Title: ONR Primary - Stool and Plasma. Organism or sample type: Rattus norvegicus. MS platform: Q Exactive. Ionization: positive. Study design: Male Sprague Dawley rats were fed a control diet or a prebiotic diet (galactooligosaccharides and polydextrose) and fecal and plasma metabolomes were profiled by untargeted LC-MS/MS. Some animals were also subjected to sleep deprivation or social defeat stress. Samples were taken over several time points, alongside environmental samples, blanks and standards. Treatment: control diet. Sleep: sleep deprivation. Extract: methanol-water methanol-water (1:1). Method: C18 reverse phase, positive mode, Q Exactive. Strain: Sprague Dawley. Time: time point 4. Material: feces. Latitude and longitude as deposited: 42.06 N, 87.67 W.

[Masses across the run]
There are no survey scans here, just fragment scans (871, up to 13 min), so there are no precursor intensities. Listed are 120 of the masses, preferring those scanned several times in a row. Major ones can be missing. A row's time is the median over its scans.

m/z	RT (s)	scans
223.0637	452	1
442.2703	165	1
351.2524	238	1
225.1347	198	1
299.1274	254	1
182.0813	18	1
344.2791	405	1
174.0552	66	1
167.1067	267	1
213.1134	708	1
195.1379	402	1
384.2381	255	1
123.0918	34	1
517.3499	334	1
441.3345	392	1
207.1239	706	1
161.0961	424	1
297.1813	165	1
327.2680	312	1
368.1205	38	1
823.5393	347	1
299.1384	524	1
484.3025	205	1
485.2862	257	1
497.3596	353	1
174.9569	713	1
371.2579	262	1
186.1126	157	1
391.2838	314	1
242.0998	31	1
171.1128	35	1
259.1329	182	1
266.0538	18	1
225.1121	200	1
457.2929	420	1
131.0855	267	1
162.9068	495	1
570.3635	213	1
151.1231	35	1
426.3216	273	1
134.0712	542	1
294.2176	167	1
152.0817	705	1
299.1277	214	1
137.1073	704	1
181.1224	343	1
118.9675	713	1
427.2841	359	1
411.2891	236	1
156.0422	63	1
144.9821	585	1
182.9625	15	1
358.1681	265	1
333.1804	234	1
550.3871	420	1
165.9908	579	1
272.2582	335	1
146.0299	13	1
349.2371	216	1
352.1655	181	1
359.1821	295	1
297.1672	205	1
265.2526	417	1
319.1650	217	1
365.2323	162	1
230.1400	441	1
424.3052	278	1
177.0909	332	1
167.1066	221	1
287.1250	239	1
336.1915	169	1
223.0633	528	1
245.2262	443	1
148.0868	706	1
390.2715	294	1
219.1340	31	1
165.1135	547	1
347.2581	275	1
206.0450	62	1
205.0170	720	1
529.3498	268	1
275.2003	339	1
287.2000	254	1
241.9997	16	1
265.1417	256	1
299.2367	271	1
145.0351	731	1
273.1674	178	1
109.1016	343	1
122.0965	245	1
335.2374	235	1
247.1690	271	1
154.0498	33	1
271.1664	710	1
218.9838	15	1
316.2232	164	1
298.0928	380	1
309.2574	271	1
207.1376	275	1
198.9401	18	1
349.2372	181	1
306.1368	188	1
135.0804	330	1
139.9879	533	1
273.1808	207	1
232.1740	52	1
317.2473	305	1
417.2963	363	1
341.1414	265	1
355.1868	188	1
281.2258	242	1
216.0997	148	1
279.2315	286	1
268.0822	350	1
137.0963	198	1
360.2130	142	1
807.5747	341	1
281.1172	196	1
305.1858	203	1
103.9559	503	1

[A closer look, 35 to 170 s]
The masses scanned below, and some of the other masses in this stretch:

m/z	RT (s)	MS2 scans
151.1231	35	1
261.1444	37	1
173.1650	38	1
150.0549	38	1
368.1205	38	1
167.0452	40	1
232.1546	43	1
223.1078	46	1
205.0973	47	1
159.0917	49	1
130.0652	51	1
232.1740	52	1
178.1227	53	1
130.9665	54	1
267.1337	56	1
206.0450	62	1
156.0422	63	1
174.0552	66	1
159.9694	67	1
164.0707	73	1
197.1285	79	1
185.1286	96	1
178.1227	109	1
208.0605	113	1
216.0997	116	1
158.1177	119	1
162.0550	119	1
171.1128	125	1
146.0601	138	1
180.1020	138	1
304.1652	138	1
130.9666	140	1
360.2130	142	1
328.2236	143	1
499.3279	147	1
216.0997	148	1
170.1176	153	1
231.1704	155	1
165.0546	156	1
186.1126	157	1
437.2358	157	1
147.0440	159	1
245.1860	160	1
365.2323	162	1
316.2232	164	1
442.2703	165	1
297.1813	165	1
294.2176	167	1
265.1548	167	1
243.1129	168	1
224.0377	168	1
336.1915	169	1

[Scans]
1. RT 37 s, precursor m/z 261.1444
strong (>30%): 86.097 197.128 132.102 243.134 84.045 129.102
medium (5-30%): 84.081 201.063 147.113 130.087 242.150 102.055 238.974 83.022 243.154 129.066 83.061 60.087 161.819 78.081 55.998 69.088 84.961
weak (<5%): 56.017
C11H21N2O5+; most likely C11H20N2O5 as [M+H]+. No structure assigned. (p = 0.95). Class: Carboxylic acids and derivatives.
Peak formulas, by exact mass:
243.134 = C11H19N2O4+ loss of H2O
201.063 = C8H11NO5+•
197.128 = C10H17N2O2+ loss of CH2O2 + H2O
147.113 = C6H15N2O2+
132.102 = C6H14NO2+
130.087 = C6H12NO2+
129.102 = C6H13N2O+
129.066 = C5H9N2O2+
102.055 = C4H8NO2+
86.097 = C5H12N+
84.081 = C5H10N+
84.045 = C4H6NO+
83.061 = C4H7N2+
Ranked candidates for C11H20N2O5 [M+H]+:
0.18 Glu-Leu, CC(C)CC(NC(=O)C(N)CCC(=O)O)C(=O)O
0.10 glutamylisoleucine, CCC(C)C(NC(=O)C(N)CCC(=O)O)C(=O)O
0.72 something else

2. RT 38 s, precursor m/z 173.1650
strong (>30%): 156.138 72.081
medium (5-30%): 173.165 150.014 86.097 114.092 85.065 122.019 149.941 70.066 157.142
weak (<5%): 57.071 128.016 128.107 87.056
C9H21N2O+; most likely C9H20N2O as [M+H]+. No structure assigned. (p = 0.97).
Peak formulas, by exact mass:
173.165 = C9H21N2O+ precursor
156.138 = C9H18NO+ loss of NH3
114.092 = C6H12NO+ loss of C3H9N
86.097 = C5H12N+ loss of C4H9NO
85.065 = C5H9O+ loss of C4H12N2
72.081 = C4H10N+
70.066 = C4H8N+
57.071 = C4H9+

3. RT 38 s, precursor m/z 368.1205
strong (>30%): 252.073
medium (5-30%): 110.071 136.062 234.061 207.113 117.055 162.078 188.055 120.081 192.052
C14H18N5O7+; most likely C14H17N5O7 as [M+H]+. No structure assigned. (p = 0.98).
Peak formulas, by exact mass:
252.073 = C9H10N5O4+
234.061 = C8H12NO7+
207.113 = C11H15N2O2+
192.052 = C7H6N5O2+
188.055 = C7H10NO5+
162.078 = C7H8N5+
136.062 = C5H6N5+
120.081 = C8H10N+
117.055 = C5H9O3+
110.071 = C5H8N3+
Ranked candidates for C14H17N5O7 [M+H]+:
0.21 O=C(O)CC(Nc1ncnc2c1ncn2C1CC(O)C(CO)O1)C(=O)O (in silico)
0.79 something else

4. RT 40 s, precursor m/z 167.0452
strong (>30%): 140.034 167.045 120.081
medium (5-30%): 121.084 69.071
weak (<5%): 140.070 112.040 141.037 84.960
C7H7N2O3+; most likely C7H6N2O3 as [M+H]+. No structure assigned. (p = 1.00).
Peak formulas, by exact mass:
167.045 = C7H7N2O3+ precursor
140.034 = C6H6NO3+ loss of HCN

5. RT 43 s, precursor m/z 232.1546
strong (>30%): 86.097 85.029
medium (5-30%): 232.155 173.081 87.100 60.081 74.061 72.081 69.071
Level 3: CAR 4:0 | C11H21NO4 | [M+H]+. The spectrum gives chain length, not branching or attachment site.
Peak formulas, by exact mass:
232.155 = C11H22NO4+ precursor
173.081 = C8H13O4+ loss of C3H9N
86.097 = C5H12N+
85.029 = C4H5O2+
74.061 = C3H8NO+
72.081 = C4H10N+
69.071 = C5H9+
60.081 = C3H10N+

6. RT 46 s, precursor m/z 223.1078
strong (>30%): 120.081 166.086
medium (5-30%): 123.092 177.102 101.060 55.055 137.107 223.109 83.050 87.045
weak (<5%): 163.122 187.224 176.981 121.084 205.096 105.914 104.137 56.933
Glycyl-phenylalanine, NCC(=O)NC(Cc1ccccc1)C(=O)O or a close isomer (C11H14N2O3, [M+H]+). (p = 0.90). Class: Carboxylic acids and derivatives.
Peak formulas, by exact mass:
223.109 = C11H15N2O3+ precursor
177.102 = C10H13N2O+ loss of CH2O2
166.086 = C9H12NO2+ loss of C2H3NO
137.107 = C8H13N2+ loss of C3H2O3
123.092 = C7H11N2+
120.081 = C8H10N+
101.060 = C5H9O2+
87.045 = C4H7O2+
83.050 = C5H7O+
55.055 = C4H7+

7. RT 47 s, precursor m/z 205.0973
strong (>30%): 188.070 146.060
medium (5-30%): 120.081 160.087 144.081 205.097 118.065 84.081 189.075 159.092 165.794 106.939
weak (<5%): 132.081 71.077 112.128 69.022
C11H12N2O2, [M+H]+: Tryptophan or an isomer (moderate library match). NC(Cc1c[nH]c2ccccc12)C(=O)O Ambiguous: O=C(O)CNCc1c[nH]c2ccccc12 fits too.
Peak formulas, by exact mass:
205.097 = C11H13N2O2+ precursor
188.070 = C11H10NO2+ loss of NH3
159.092 = C10H11N2+ loss of CH2O2
146.060 = C9H8NO+ loss of C2H5NO
144.081 = C10H10N+ loss of CH3NO2
132.081 = C9H10N+ loss of C2H3NO2
118.065 = C8H8N+ loss of C3H5NO2

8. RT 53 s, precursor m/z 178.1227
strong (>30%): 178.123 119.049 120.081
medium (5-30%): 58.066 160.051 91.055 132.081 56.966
The ion is C11H16NO+. (p = 1.00).
Peak formulas, by exact mass:
178.123 = C11H16NO+ precursor
132.081 = C9H10N+ loss of C2H6O
120.081 = C8H10N+ loss of C3H6O
119.049 = C8H7O+ loss of C3H9N
91.055 = C7H7+ loss of C4H9NO
58.066 = C3H8N+
Ranked candidates for C11H16NO [M]+:
0.38 (2-formylphenyl)methyl-trimethylazanium, C[N+](C)(C)Cc1ccccc1C=O
0.17 trimethyl(phenacyl)azanium, C[N+](C)(C)CC(=O)c1ccccc1
0.05 (3-formylphenyl)methyl-trimethylazanium, C[N+](C)(C)Cc1cccc(C=O)c1
0.05 (4-formylphenyl)methyl-trimethylazanium, C[N+](C)(C)Cc1ccc(C=O)cc1
0.04 trimethyl-(4-methylbenzoyl)azanium, Cc1ccc(C(=O)[N+](C)(C)C)cc1
0.31 something else

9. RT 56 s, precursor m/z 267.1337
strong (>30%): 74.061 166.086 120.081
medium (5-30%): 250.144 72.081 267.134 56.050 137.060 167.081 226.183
Level 3: C13H18N2O4 | [M+H]+ | H-Thr-Phe-OH or isomer | CC(O)C(N)C(=O)NC(Cc1ccccc1)C(=O)O.
Peak formulas, by exact mass:
267.134 = C13H19N2O4+ precursor
166.086 = C9H12NO2+
137.060 = C8H9O2+
120.081 = C8H10N+
74.061 = C3H8NO+
72.081 = C4H10N+
56.050 = C3H6N+

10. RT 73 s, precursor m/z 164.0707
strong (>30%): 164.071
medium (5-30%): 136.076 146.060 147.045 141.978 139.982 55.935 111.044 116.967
The ion is C9H10NO2+. (p = 0.91).
Peak formulas, by exact mass:
164.071 = C9H10NO2+ precursor
147.045 = C9H7O2+ loss of NH3
146.060 = C9H8NO+ loss of H2O
136.076 = C8H10NO+ loss of CO
111.044 = C6H7O2+ loss of C3H3N

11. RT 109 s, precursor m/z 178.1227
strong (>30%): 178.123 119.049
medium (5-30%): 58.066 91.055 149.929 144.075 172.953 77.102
The ion is C11H16NO+. (p = 1.00).
Peak formulas, by exact mass:
178.123 = C11H16NO+ precursor
119.049 = C8H7O+ loss of C3H9N
91.055 = C7H7+ loss of C4H9NO
58.066 = C3H8N+
Ranked candidates for C11H16NO [M]+:
0.34 (3-formylphenyl)methyl-trimethylazanium, C[N+](C)(C)Cc1cccc(C=O)c1
0.27 (2-formylphenyl)methyl-trimethylazanium, C[N+](C)(C)Cc1ccccc1C=O
0.16 trimethyl(phenacyl)azanium, C[N+](C)(C)CC(=O)c1ccccc1
0.04 (4-formylphenyl)methyl-trimethylazanium, C[N+](C)(C)Cc1ccc(C=O)cc1
0.19 something else

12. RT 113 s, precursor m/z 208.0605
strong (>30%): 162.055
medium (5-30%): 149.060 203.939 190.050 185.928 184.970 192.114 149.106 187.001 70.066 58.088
C10H10NO4+; most likely C10H9NO4 as [M+H]+. No structure assigned. (p = 0.92).
Peak formulas, by exact mass:
190.050 = C10H8NO3+ loss of H2O
162.055 = C9H8NO2+ loss of CH2O2
149.060 = C9H9O2+ loss of CHNO2

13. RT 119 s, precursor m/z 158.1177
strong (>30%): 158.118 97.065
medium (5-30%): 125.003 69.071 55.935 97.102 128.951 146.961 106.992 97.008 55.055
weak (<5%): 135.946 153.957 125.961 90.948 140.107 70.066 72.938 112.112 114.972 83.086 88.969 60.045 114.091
The ion is C8H16NO2+. (p = 0.96).
Peak formulas, by exact mass:
158.118 = C8H16NO2+ precursor
140.107 = C8H14NO+ loss of H2O
97.102 = C7H13+ loss of CH3NO2
97.065 = C6H9O+ loss of C2H7NO
70.066 = C4H8N+ loss of C4H8O2
69.071 = C5H9+ loss of C3H7NO2
55.055 = C4H7+

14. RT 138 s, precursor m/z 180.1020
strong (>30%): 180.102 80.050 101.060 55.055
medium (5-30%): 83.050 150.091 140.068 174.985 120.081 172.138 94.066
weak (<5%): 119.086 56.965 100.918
The ion is C10H14NO2+. May be an in-source fragment. (p = 1.00).
Peak formulas, by exact mass:
180.102 = C10H14NO2+ precursor
150.091 = C9H12NO+ loss of CH2O
120.081 = C8H10N+ loss of C2H4O2
119.086 = C9H11+ loss of CH3NO2
101.060 = C5H9O2+ loss of C5H5N
94.066 = C6H8N+ loss of C4H6O2
83.050 = C5H7O+ loss of C5H7NO
80.050 = C5H6N+
55.055 = C4H7+

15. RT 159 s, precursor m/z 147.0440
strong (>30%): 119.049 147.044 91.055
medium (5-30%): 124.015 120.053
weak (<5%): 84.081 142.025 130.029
The ion is C9H7O2+. (p = 1.00).
Peak formulas, by exact mass:
147.044 = C9H7O2+ precursor
119.049 = C8H7O+ loss of CO
91.055 = C7H7+ loss of C2O2

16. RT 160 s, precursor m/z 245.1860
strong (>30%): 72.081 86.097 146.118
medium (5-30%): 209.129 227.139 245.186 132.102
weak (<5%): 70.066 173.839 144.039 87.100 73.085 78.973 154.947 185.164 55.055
C12H25N2O3+; most likely C12H24N2O3 as [M+H]+. No structure assigned. (p = 0.99). Class: Carboxylic acids and derivatives.
Peak formulas, by exact mass:
245.186 = C12H25N2O3+ precursor
146.118 = C7H16NO2+ loss of C5H9NO
132.102 = C6H14NO2+
86.097 = C5H12N+
72.081 = C4H10N+
70.066 = C4H8N+

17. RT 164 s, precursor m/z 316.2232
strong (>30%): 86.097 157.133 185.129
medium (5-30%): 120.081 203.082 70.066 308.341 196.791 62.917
C15H30N3O4+; most likely C15H29N3O4 as [M+H]+. No structure assigned. (p = 0.97).
Peak formulas, by exact mass:
185.129 = C9H17N2O2+
157.133 = C8H17N2O+
120.081 = C8H10N+
86.097 = C5H12N+
70.066 = C4H8N+
Ranked candidates for C15H29N3O4 [M+H]+:
0.08 Ala-Ile-Ile, CCC(C)C(NC(=O)C(NC(=O)C(C)N)C(C)CC)C(=O)O
0.06 Ala-Ile-Leu, CCC(C)C(NC(=O)C(C)N)C(=O)NC(CC(C)C)C(=O)O
0.05 Ala-Leu-Ile, CCC(C)C(NC(=O)C(CC(C)C)NC(=O)C(C)N)C(=O)O
0.03 Ala-Leu-Leu, CC(C)CC(NC(=O)C(CC(C)C)NC(=O)C(C)N)C(=O)O
0.78 something else

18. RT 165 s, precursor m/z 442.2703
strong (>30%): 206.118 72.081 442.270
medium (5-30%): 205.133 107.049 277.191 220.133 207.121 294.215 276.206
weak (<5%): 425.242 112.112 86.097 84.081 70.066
C25H36N3O4+; most likely C25H35N3O4 as [M+H]+. No structure assigned. (p = 0.97).
Peak formulas, by exact mass:
442.270 = C25H36N3O4+ precursor
277.191 = C16H25N2O2+
276.206 = C16H26N3O+
220.133 = C13H18NO2+
206.118 = C12H16NO2+
107.049 = C7H7O+
72.081 = C4H10N+
Ranked candidates for C25H35N3O4 [M+H]+:
0.17 NCCCCN(CCCNC(=O)CCc1ccc(O)cc1)C(=O)CCc1ccc(O)cc1 (in silico)
0.03 O=C(CCc1ccc(O)cc1)NCCCCNCCCNC(=O)CCc1ccc(O)cc1 (in silico)
0.80 something else

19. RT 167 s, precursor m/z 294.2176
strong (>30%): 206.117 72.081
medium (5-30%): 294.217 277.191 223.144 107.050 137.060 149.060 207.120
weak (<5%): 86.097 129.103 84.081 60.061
C16H28N3O2+; most likely C16H27N3O2 as [M+H]+. No structure assigned. (p = 0.99).
Peak formulas, by exact mass:
294.217 = C16H28N3O2+ precursor
277.191 = C16H25N2O2+ loss of NH3
223.144 = C12H19N2O2+ loss of C4H9N
206.117 = C12H16NO2+ loss of C4H12N2
149.060 = C9H9O2+
137.060 = C8H9O2+
107.050 = C7H7O+
86.097 = C5H12N+
72.081 = C4H10N+
Ranked candidates for C16H27N3O2 [M+H]+:
0.19 NCCCCNCCCNC(=O)CCc1ccc(O)cc1 (in silico)
0.05 NCCCNCCCCNC(=O)CCc1ccc(O)cc1 (in silico)
0.76 something else

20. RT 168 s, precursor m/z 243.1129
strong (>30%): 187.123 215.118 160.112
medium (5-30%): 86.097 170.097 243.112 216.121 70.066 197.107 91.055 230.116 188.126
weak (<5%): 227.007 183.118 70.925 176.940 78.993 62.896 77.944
The ion is C14H15N2O2+. (p = 0.99).
Peak formulas, by exact mass:
243.112 = C14H15N2O2+ precursor
215.118 = C13H15N2O+ loss of CO
197.107 = C13H13N2+ loss of CH2O2
187.123 = C12H15N2+ loss of C2O2
170.097 = C12H12N+ loss of C2H3NO2
160.112 = C11H14N+ loss of C3HNO2
91.055 = C7H7+
70.066 = C4H8N+

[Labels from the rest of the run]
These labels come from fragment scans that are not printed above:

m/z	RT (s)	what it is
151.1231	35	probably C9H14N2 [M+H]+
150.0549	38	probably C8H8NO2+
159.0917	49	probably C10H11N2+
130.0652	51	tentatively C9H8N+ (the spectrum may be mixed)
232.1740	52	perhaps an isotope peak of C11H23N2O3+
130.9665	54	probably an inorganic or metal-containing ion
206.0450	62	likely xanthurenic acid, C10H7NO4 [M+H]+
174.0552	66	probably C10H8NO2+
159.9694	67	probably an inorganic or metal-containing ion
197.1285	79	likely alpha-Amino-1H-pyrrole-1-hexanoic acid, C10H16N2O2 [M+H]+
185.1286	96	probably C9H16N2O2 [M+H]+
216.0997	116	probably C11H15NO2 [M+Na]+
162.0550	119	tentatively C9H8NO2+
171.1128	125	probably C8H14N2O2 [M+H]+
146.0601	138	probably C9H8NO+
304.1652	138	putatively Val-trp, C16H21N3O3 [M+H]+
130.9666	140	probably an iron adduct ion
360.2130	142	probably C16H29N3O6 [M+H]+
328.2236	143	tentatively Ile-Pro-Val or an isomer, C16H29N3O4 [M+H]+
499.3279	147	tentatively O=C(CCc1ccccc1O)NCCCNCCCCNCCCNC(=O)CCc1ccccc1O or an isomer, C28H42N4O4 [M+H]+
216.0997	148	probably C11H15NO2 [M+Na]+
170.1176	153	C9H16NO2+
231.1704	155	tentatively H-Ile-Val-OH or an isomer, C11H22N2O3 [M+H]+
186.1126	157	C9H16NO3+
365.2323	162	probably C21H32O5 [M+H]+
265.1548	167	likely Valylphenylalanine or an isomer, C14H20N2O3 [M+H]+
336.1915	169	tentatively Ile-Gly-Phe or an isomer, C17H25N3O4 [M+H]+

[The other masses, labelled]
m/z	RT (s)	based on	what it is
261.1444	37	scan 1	probably C11H20N2O5 [M+H]+
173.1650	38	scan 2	probably C9H20N2O [M+H]+
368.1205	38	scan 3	probably C14H17N5O7 [M+H]+
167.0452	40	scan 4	probably C7H6N2O3 [M+H]+
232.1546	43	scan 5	CAR 4:0, C11H21NO4 [M+H]+
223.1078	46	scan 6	Glycyl-phenylalanine or an isomer, C11H14N2O3 [M+H]+
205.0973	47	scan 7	tentatively Tryptophan or an isomer, C11H12N2O2 [M+H]+
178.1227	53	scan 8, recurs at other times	C11H16NO+ (perhaps background, or a peak's tail)
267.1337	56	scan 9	tentatively H-Thr-Phe-OH or an isomer, C13H18N2O4 [M+H]+
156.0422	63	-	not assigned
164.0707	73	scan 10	C9H10NO2+
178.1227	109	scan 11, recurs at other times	C11H16NO+ (perhaps background, or a peak's tail)
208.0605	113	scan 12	probably C10H9NO4 [M+H]+
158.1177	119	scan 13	C8H16NO2+
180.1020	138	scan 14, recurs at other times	C10H14NO2+ (perhaps background, or a peak's tail)
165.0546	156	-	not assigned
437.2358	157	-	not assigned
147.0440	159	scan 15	C9H7O2+
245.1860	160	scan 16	probably C12H24N2O3 [M+H]+
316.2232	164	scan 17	probably C15H29N3O4 [M+H]+
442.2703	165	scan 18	probably C25H35N3O4 [M+H]+
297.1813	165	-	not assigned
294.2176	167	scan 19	probably C16H27N3O2 [M+H]+
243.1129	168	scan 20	C14H15N2O2+
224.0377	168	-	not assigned